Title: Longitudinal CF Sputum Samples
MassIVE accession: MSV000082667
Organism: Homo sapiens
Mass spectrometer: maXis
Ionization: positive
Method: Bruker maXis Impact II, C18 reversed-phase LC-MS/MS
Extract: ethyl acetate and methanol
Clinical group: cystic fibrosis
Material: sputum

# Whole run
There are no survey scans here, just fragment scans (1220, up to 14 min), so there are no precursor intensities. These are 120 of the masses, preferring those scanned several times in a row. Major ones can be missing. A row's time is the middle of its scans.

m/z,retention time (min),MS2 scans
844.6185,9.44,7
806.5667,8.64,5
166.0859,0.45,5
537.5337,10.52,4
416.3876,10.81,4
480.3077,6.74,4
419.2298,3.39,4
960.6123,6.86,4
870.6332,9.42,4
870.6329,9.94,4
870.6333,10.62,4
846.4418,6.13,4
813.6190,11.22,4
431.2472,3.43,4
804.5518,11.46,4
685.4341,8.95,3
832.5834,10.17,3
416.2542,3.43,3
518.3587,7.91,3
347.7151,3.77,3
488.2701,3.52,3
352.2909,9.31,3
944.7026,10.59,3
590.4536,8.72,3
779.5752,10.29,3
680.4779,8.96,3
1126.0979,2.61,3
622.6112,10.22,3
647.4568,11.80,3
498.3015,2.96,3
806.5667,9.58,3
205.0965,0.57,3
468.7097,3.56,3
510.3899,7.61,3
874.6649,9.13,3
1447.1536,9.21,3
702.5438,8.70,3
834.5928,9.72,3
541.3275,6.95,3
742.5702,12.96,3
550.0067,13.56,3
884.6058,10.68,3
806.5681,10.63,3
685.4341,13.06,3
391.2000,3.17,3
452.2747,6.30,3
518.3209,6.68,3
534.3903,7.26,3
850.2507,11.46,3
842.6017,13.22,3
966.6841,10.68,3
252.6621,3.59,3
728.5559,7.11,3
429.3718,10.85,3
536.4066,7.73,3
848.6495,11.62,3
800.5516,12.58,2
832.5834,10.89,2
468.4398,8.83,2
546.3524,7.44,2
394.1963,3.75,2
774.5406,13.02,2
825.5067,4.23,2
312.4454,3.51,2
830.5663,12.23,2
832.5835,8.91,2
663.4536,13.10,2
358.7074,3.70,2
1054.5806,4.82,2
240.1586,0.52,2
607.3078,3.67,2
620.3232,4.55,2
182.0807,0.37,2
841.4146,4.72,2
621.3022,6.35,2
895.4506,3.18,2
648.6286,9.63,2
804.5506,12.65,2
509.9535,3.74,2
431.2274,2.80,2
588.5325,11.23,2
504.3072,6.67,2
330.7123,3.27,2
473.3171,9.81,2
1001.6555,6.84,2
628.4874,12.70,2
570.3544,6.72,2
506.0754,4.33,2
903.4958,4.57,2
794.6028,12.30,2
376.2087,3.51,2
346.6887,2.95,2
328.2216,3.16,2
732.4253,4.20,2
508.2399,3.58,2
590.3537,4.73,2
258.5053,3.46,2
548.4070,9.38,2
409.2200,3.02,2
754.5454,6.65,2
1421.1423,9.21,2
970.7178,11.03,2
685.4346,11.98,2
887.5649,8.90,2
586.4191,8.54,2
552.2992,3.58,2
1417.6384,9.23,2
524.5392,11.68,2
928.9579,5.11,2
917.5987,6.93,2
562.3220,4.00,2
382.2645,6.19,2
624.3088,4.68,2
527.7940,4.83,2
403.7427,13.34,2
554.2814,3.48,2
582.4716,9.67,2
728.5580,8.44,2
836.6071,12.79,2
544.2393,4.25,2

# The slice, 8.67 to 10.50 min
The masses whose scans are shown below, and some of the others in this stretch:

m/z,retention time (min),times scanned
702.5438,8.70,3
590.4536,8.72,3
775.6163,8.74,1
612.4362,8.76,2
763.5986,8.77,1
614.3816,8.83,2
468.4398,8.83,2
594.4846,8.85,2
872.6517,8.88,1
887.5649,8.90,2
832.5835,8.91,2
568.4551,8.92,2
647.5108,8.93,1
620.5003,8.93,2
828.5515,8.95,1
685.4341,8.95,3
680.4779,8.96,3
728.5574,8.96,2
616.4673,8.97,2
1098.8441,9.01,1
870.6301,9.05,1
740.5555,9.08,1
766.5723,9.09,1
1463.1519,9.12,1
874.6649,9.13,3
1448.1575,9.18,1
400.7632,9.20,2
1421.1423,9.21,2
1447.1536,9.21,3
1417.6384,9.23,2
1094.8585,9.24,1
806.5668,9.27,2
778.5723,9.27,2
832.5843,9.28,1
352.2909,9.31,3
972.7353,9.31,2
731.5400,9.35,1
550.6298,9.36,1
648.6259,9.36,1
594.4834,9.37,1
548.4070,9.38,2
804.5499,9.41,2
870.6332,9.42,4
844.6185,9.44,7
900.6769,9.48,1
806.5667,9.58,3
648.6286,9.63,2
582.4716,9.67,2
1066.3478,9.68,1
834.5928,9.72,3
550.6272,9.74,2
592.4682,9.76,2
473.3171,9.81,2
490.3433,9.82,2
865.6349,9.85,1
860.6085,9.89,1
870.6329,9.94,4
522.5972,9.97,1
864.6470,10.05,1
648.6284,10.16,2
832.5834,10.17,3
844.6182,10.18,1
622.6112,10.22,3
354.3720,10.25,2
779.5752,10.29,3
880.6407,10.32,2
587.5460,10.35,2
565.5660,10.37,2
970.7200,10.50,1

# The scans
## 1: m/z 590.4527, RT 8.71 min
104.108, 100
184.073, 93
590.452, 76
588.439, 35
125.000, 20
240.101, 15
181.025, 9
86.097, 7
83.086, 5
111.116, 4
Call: A weak lead: LPC O-24:2, C32H64NO6P, [M+H]+. Confidence 0.52.
Assigned peaks: 590.452: C32H65NO6P+ precursor | 184.073: C5H15NO4P+ | 181.025: C5H10O5P+ | 125.000: C2H6O4P+ | 111.116: C8H15+ | 104.108: C5H14NO+ | 83.086: C6H11+

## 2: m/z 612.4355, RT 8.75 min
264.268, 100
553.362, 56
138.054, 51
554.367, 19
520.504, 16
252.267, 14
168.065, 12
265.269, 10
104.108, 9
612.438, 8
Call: Appears at about the same time as scan 1, and the two masses fit one molecule, C32H64NO6P, as [M+H]+ there and [M+Na]+ here. A weak lead: LPC O-24:2, C32H64NO6P, [M+Na]+. Another ion of the same compound would help confirm this. Confidence 0.80.
Assigned peaks: 612.438: C32H64NNaO6P+ precursor | 553.362: C29H55NaO6P+ (loss of C3H9N) | 264.268: C18H34N+ | 252.267: C17H34N+ | 168.065: C8H10NO3+ | 138.054: C7H8NO2+

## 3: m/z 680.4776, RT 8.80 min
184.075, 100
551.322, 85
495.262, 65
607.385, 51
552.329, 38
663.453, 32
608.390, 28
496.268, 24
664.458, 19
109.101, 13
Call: Composition C42H67NO4P+; not identified further.

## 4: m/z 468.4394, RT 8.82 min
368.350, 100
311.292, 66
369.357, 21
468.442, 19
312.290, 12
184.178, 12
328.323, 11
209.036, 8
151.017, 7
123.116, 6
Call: Composition C29H58NO3+; not identified further.

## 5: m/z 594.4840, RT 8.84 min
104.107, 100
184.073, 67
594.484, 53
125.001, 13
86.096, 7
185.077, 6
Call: C32H69NO6P+; most likely C32H68NO6P as [M+H]+. No structure assigned. Confidence 0.86. Class: Glycerophospholipids. This scan alone may not settle the call.
Assigned peaks: 594.484: C32H69NO6P+ precursor | 184.073: C5H15NO4P+ | 104.107: C5H14NO+ | 86.096: C5H12N+

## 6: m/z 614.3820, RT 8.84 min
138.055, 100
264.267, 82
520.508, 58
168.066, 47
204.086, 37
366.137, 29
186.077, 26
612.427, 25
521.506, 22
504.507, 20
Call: Fragments with one fitting formula: 138.055 C7H8NO2+.

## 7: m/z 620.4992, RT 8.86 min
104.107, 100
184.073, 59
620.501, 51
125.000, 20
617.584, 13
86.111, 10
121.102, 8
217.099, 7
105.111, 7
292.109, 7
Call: Likely the lipid LPC O-26:1 (C34H70NO6P, [M+H]+). Confidence 0.74.
Assigned peaks: 620.501: C34H71NO6P+ precursor | 217.099: C10H18O3P+ | 184.073: C5H15NO4P+ | 125.000: C2H6O4P+ | 121.102: C9H13+ | 104.107: C5H14NO+

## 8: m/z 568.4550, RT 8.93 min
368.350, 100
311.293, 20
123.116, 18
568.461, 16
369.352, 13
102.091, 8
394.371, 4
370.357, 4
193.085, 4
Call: Tentative composition C33H62NO6+.

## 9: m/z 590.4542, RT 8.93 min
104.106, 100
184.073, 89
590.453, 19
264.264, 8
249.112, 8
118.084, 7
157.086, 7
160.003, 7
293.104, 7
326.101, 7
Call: Composition C32H65NO6P+; not identified further. This scan alone may not settle the call.

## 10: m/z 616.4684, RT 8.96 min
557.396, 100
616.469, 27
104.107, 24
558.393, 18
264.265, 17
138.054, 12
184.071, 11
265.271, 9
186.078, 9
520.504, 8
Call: Tentative composition C34H67NO6P+. Confidence 0.74. Class: Glycerophospholipids.
Assigned peaks: 616.469: C34H67NO6P+ precursor | 557.396: C31H58O6P+ (loss of C3H9N) | 138.054: C7H8NO2+ | 104.107: C5H14NO+

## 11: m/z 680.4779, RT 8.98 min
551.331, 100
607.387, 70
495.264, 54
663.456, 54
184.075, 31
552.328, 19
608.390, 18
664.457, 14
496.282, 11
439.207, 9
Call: Tentative composition C42H67NO4P+. This scan alone may not settle the call.

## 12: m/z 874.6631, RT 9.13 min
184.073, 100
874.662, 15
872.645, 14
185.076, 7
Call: A weak lead: PC O-44:7, C52H92NO7P, [M+H]+. This scan alone may not settle the call. Confidence 0.68.
Assigned peaks: 874.662: C52H93NO7P+ precursor | 184.073: C5H15NO4P+

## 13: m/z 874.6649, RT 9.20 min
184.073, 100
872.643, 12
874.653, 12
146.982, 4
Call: A weak lead: PC O-44:7, C52H92NO7P, [M+H]+. This scan alone may not settle the call. Confidence 0.69.
Assigned peaks: 184.073: C5H15NO4P+

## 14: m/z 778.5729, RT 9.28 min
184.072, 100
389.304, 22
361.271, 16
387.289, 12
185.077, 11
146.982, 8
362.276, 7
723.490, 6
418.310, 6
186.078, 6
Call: Tentative composition C45H81NO7P+.
Assigned peaks: 418.310: C29H40NO+ | 389.304: C25H41O3+ | 387.289: C25H39O3+ | 361.271: C23H37O3+ | 184.072: C5H15NO4P+

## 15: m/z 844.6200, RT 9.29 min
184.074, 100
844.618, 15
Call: A weak lead: PC O-42:8, C50H86NO7P, [M+H]+. This scan alone may not settle the call. Confidence 0.69.

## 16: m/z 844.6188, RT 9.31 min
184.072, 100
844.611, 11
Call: Tentative composition C48H88NNaO7P+. Confidence 0.52.

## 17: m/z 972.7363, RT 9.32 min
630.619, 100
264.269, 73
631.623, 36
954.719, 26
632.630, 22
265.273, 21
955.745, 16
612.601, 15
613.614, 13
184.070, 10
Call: Composition C54H102NO13+; not identified further. Confidence 0.99. Class: Sphingolipids.
Assigned peaks: 954.719: C54H100NO12+ (loss of H2O) | 632.630: C42H82NO2+ | 613.614: C42H79NO+• | 264.269: C18H34N+

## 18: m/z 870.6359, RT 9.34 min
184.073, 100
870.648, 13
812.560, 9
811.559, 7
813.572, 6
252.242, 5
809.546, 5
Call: Tentative composition C52H89NO7P+. This scan alone may not settle the call. Confidence 0.73.
Assigned peaks: 811.559: C49H80O7P+ (loss of C3H9N) | 184.073: C5H15NO4P+

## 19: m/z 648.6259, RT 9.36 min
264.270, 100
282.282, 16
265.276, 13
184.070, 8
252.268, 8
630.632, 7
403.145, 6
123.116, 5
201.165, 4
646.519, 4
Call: Composition C42H82NO3+; not identified further. This scan alone may not settle the call.

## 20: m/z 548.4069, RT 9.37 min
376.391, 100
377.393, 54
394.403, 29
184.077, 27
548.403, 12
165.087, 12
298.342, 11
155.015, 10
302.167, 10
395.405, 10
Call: Tentative composition C29H59NO6P+. This scan alone may not settle the call.

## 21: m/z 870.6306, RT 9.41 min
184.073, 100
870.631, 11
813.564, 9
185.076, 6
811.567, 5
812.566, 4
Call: Tentative composition C50H90NNaO7P+. Another ion of the same compound would help confirm this. Confidence 0.52.

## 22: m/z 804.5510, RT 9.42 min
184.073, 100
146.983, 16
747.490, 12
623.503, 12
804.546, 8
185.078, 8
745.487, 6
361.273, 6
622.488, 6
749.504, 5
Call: C46H79NO8P+; most likely C46H78NO8P as [M+H]+. No structure assigned. Confidence 0.76. Class: Glycerophospholipids. This scan alone may not settle the call.
Assigned peaks: 804.546: C46H79NO8P+ precursor | 623.503: C41H67O4+ (loss of C5H12NO4P) | 361.273: C23H37O3+ | 184.073: C5H15NO4P+ | 146.983: C4H4O4P+

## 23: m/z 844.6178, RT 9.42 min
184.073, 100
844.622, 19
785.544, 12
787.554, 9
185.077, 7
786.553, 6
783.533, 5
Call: Tentative composition C48H88NNaO7P+. Confidence 0.52.
Assigned peaks: 844.622: C48H88NNaO7P+ precursor | 785.544: C45H79NaO7P+ (loss of C3H9N)

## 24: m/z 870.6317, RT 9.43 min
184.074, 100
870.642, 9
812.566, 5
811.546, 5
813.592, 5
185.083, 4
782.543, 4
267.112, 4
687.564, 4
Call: Tentative composition C52H89NO7P+. This scan alone may not settle the call.

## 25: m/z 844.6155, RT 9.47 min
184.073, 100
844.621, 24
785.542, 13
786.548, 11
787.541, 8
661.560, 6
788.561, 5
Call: Tentative composition C48H88NNaO7P+. Confidence 0.52.
Assigned peaks: 844.621: C48H88NNaO7P+ precursor | 785.542: C45H79NaO7P+ (loss of C3H9N)

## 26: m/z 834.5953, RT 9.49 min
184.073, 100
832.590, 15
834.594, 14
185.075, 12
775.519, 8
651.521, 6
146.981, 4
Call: C48H85NO8P+; most likely C48H84NO8P as [M+H]+. No structure assigned. Confidence 0.90. Class: Glycerophospholipids. This scan alone may not settle the call.
Assigned peaks: 184.073: C5H15NO4P+

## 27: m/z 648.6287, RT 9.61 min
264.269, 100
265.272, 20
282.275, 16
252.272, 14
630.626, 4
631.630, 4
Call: Composition C42H82NO3+; not identified further. This scan alone may not settle the call.

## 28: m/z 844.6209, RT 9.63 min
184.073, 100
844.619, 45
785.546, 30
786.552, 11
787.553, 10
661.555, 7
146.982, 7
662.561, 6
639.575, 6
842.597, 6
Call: A weak lead: PC O-42:8, C50H86NO7P, [M+H]+. This scan alone may not settle the call. Confidence 0.57.
Assigned peaks: 844.619: C50H87NO7P+ precursor | 785.546: C47H78O7P+ (loss of C3H9N) | 662.561: C41H77NO3P+ (loss of C9H10O4) | 661.555: C45H73O3+ (loss of C5H14NO4P) | 184.073: C5H15NO4P+

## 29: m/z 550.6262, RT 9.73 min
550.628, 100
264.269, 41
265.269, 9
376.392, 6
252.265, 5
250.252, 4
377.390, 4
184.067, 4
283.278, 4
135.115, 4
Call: Tentative composition C38H80N+.

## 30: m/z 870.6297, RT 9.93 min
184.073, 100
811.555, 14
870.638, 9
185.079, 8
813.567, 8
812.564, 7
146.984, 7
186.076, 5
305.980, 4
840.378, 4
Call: Tentative composition C50H90NNaO7P+. Another ion of the same compound would help confirm this. Confidence 0.67.
Assigned peaks: 870.638: C50H90NNaO7P+ precursor | 146.984: C4H4O4P+

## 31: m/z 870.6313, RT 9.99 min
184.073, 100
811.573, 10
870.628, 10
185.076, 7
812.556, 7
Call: Tentative composition C52H89NO7P+. This scan alone may not settle the call. Confidence 0.72.
Assigned peaks: 870.628: C52H89NO7P+ precursor | 812.556: C48H79NO7P+ (loss of C4H10) | 184.073: C5H15NO4P+

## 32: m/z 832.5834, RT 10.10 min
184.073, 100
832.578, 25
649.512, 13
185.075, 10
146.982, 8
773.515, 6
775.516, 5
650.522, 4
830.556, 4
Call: C48H83NO8P+; most likely C48H82NO8P as [M+H]+. No structure assigned. Confidence 0.91. Class: Glycerophospholipids. This scan alone may not settle the call.
Assigned peaks: 832.578: C48H83NO8P+ precursor | 649.512: C36H74O7P+ (loss of C12H9NO) | 184.073: C5H15NO4P+

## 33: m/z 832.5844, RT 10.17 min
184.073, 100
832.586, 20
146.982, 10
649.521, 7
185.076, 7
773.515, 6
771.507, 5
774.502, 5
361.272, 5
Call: C48H83NO8P+; most likely C48H82NO8P as [M+H]+. No structure assigned. Confidence 0.91. Class: Glycerophospholipids. This scan alone may not settle the call.
Assigned peaks: 832.586: C48H83NO8P+ precursor | 774.502: C44H73NO8P+ (loss of C4H10) | 361.272: C23H37O3+ | 184.073: C5H15NO4P+

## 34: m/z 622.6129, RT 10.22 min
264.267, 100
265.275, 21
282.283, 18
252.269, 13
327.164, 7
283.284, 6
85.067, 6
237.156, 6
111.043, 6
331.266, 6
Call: A weak lead: Cer 40:1;O2, C40H79NO3, [M+H]+. Confidence 0.70.
Assigned peaks: 264.267: C18H34N+ | 252.269: C17H34N+ | 111.043: C6H7O2+

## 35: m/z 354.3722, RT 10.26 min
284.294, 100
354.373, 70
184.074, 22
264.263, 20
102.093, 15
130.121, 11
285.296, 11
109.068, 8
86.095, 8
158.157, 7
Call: Tentatively N-undecyldodecanamide, CCCCCCCCCCCNC(=O)CCCCCCCCCCC or a related isomer (C23H47NO, [M+H]+). Confidence 0.52.
Assigned peaks: 354.373: C23H48NO+ precursor | 284.294: C18H38NO+ (loss of C5H10)

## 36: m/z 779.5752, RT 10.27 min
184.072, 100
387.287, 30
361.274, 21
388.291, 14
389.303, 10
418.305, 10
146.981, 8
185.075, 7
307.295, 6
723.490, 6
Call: Tentative composition C45H81NO7P+.

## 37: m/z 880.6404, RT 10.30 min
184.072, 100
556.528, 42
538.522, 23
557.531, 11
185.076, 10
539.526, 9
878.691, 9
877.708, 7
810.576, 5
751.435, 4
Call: A weak lead: PC 42:5;O, C50H90NO9P, [M+H]+. This scan alone may not settle the call. Confidence 0.69.
Assigned peaks: 810.576: C49H81NO6P+ | 556.528: C34H70NO4+ | 184.072: C5H15NO4P+

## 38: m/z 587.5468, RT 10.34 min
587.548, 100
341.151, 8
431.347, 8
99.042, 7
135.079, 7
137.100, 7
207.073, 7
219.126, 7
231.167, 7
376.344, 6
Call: Tentative composition C36H72N2NaO2+. Another ion of the same compound would help confirm this.

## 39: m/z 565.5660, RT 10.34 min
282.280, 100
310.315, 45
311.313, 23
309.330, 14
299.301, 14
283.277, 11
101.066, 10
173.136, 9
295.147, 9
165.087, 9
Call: Composition C36H73N2O2+; not identified further. This scan alone may not settle the call.

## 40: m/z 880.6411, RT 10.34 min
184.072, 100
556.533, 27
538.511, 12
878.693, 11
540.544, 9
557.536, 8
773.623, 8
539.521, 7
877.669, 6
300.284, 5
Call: Likely the lipid PC 42:5;O (C50H90NO9P, [M+H]+). Confidence 0.74.
Assigned peaks: 184.072: C5H15NO4P+

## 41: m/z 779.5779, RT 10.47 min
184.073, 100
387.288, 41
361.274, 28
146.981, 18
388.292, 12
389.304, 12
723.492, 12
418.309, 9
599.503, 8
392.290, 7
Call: Tentative composition C45H81NO7P+.

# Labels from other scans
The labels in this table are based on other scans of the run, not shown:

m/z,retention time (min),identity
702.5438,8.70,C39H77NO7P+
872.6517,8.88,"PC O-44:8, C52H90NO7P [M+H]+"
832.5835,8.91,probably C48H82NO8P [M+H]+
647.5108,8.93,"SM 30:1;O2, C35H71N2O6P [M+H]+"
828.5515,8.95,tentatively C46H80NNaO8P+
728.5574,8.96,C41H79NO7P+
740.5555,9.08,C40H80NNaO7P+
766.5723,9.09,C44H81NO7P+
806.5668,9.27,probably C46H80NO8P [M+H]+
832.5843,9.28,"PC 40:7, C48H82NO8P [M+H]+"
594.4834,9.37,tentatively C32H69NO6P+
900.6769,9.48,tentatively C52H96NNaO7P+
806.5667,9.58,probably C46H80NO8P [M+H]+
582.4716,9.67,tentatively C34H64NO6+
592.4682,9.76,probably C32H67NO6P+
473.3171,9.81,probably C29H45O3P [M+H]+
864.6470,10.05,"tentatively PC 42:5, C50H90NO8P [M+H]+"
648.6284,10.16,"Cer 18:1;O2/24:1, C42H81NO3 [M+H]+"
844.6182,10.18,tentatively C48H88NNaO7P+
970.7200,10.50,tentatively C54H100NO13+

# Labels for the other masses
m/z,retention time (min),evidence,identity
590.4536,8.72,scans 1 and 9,"tentatively LPC O-24:2, C32H64NO6P [M+H]+"
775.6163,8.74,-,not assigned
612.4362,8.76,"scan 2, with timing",probably [M+Na]+ of the molecule that gives 590.4536 (tentatively LPC O-24:2)
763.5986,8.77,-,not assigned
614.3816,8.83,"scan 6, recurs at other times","not assigned (perhaps background, or a peak's tail)"
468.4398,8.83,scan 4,probably C29H58NO3+
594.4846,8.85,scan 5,probably C32H68NO6P [M+H]+
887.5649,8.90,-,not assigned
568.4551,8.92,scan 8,tentatively C33H62NO6+
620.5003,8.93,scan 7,"likely LPC O-26:1, C34H70NO6P [M+H]+"
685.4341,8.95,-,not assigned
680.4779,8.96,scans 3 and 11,probably C42H67NO4P+
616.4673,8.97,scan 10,tentatively C34H67NO6P+
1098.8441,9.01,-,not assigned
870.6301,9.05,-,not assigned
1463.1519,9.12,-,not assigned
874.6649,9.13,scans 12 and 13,"tentatively PC O-44:7, C52H92NO7P [M+H]+"
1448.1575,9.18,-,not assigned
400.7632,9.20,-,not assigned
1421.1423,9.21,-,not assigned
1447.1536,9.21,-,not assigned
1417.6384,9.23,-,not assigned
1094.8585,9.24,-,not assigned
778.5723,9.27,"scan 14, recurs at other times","tentatively C45H81NO7P+ (perhaps background, or a peak's tail)"
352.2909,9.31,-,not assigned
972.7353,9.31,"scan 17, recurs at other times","C54H102NO13+ (perhaps background, or a peak's tail)"
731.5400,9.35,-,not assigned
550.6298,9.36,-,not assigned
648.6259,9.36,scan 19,probably C42H82NO3+
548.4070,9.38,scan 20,tentatively C29H59NO6P+
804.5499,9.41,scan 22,probably C46H78NO8P [M+H]+
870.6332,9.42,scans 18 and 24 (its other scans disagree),tentatively C52H89NO7P+
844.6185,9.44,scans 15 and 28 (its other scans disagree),"tentatively PC O-42:8, C50H86NO7P [M+H]+"
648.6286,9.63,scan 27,probably C42H82NO3+
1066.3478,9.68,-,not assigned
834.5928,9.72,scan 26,probably C48H84NO8P [M+H]+
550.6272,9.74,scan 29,tentatively C38H80N+
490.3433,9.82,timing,probably [M+NH4]+ of the molecule that gives 473.3171 (C29H45O3P)
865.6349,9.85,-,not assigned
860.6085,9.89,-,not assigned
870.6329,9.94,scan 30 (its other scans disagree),tentatively C50H90NNaO7P+
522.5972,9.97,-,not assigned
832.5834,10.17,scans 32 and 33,probably C48H82NO8P [M+H]+
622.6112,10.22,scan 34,"tentatively Cer 40:1;O2, C40H79NO3 [M+H]+"
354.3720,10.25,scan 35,"tentatively N-undecyldodecanamide or an isomer, C23H47NO [M+H]+"
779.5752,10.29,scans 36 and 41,perhaps an isotope peak of C45H81NO7P+
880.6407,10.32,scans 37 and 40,"likely PC 42:5;O, C50H90NO9P [M+H]+"
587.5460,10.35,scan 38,tentatively C36H72N2NaO2+
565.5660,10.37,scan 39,probably C36H73N2O2+

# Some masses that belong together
- At 8.72 min, 2 masses probably come from one molecule, tentatively LPC O-24:2 (C32H64NO6P): 590.4536 [M+H]+ and 612.4362 [M+Na]+.
- At 9.81 min, 2 masses probably come from one molecule, C29H45O3P: 473.3171 [M+H]+ and 490.3433 [M+NH4]+.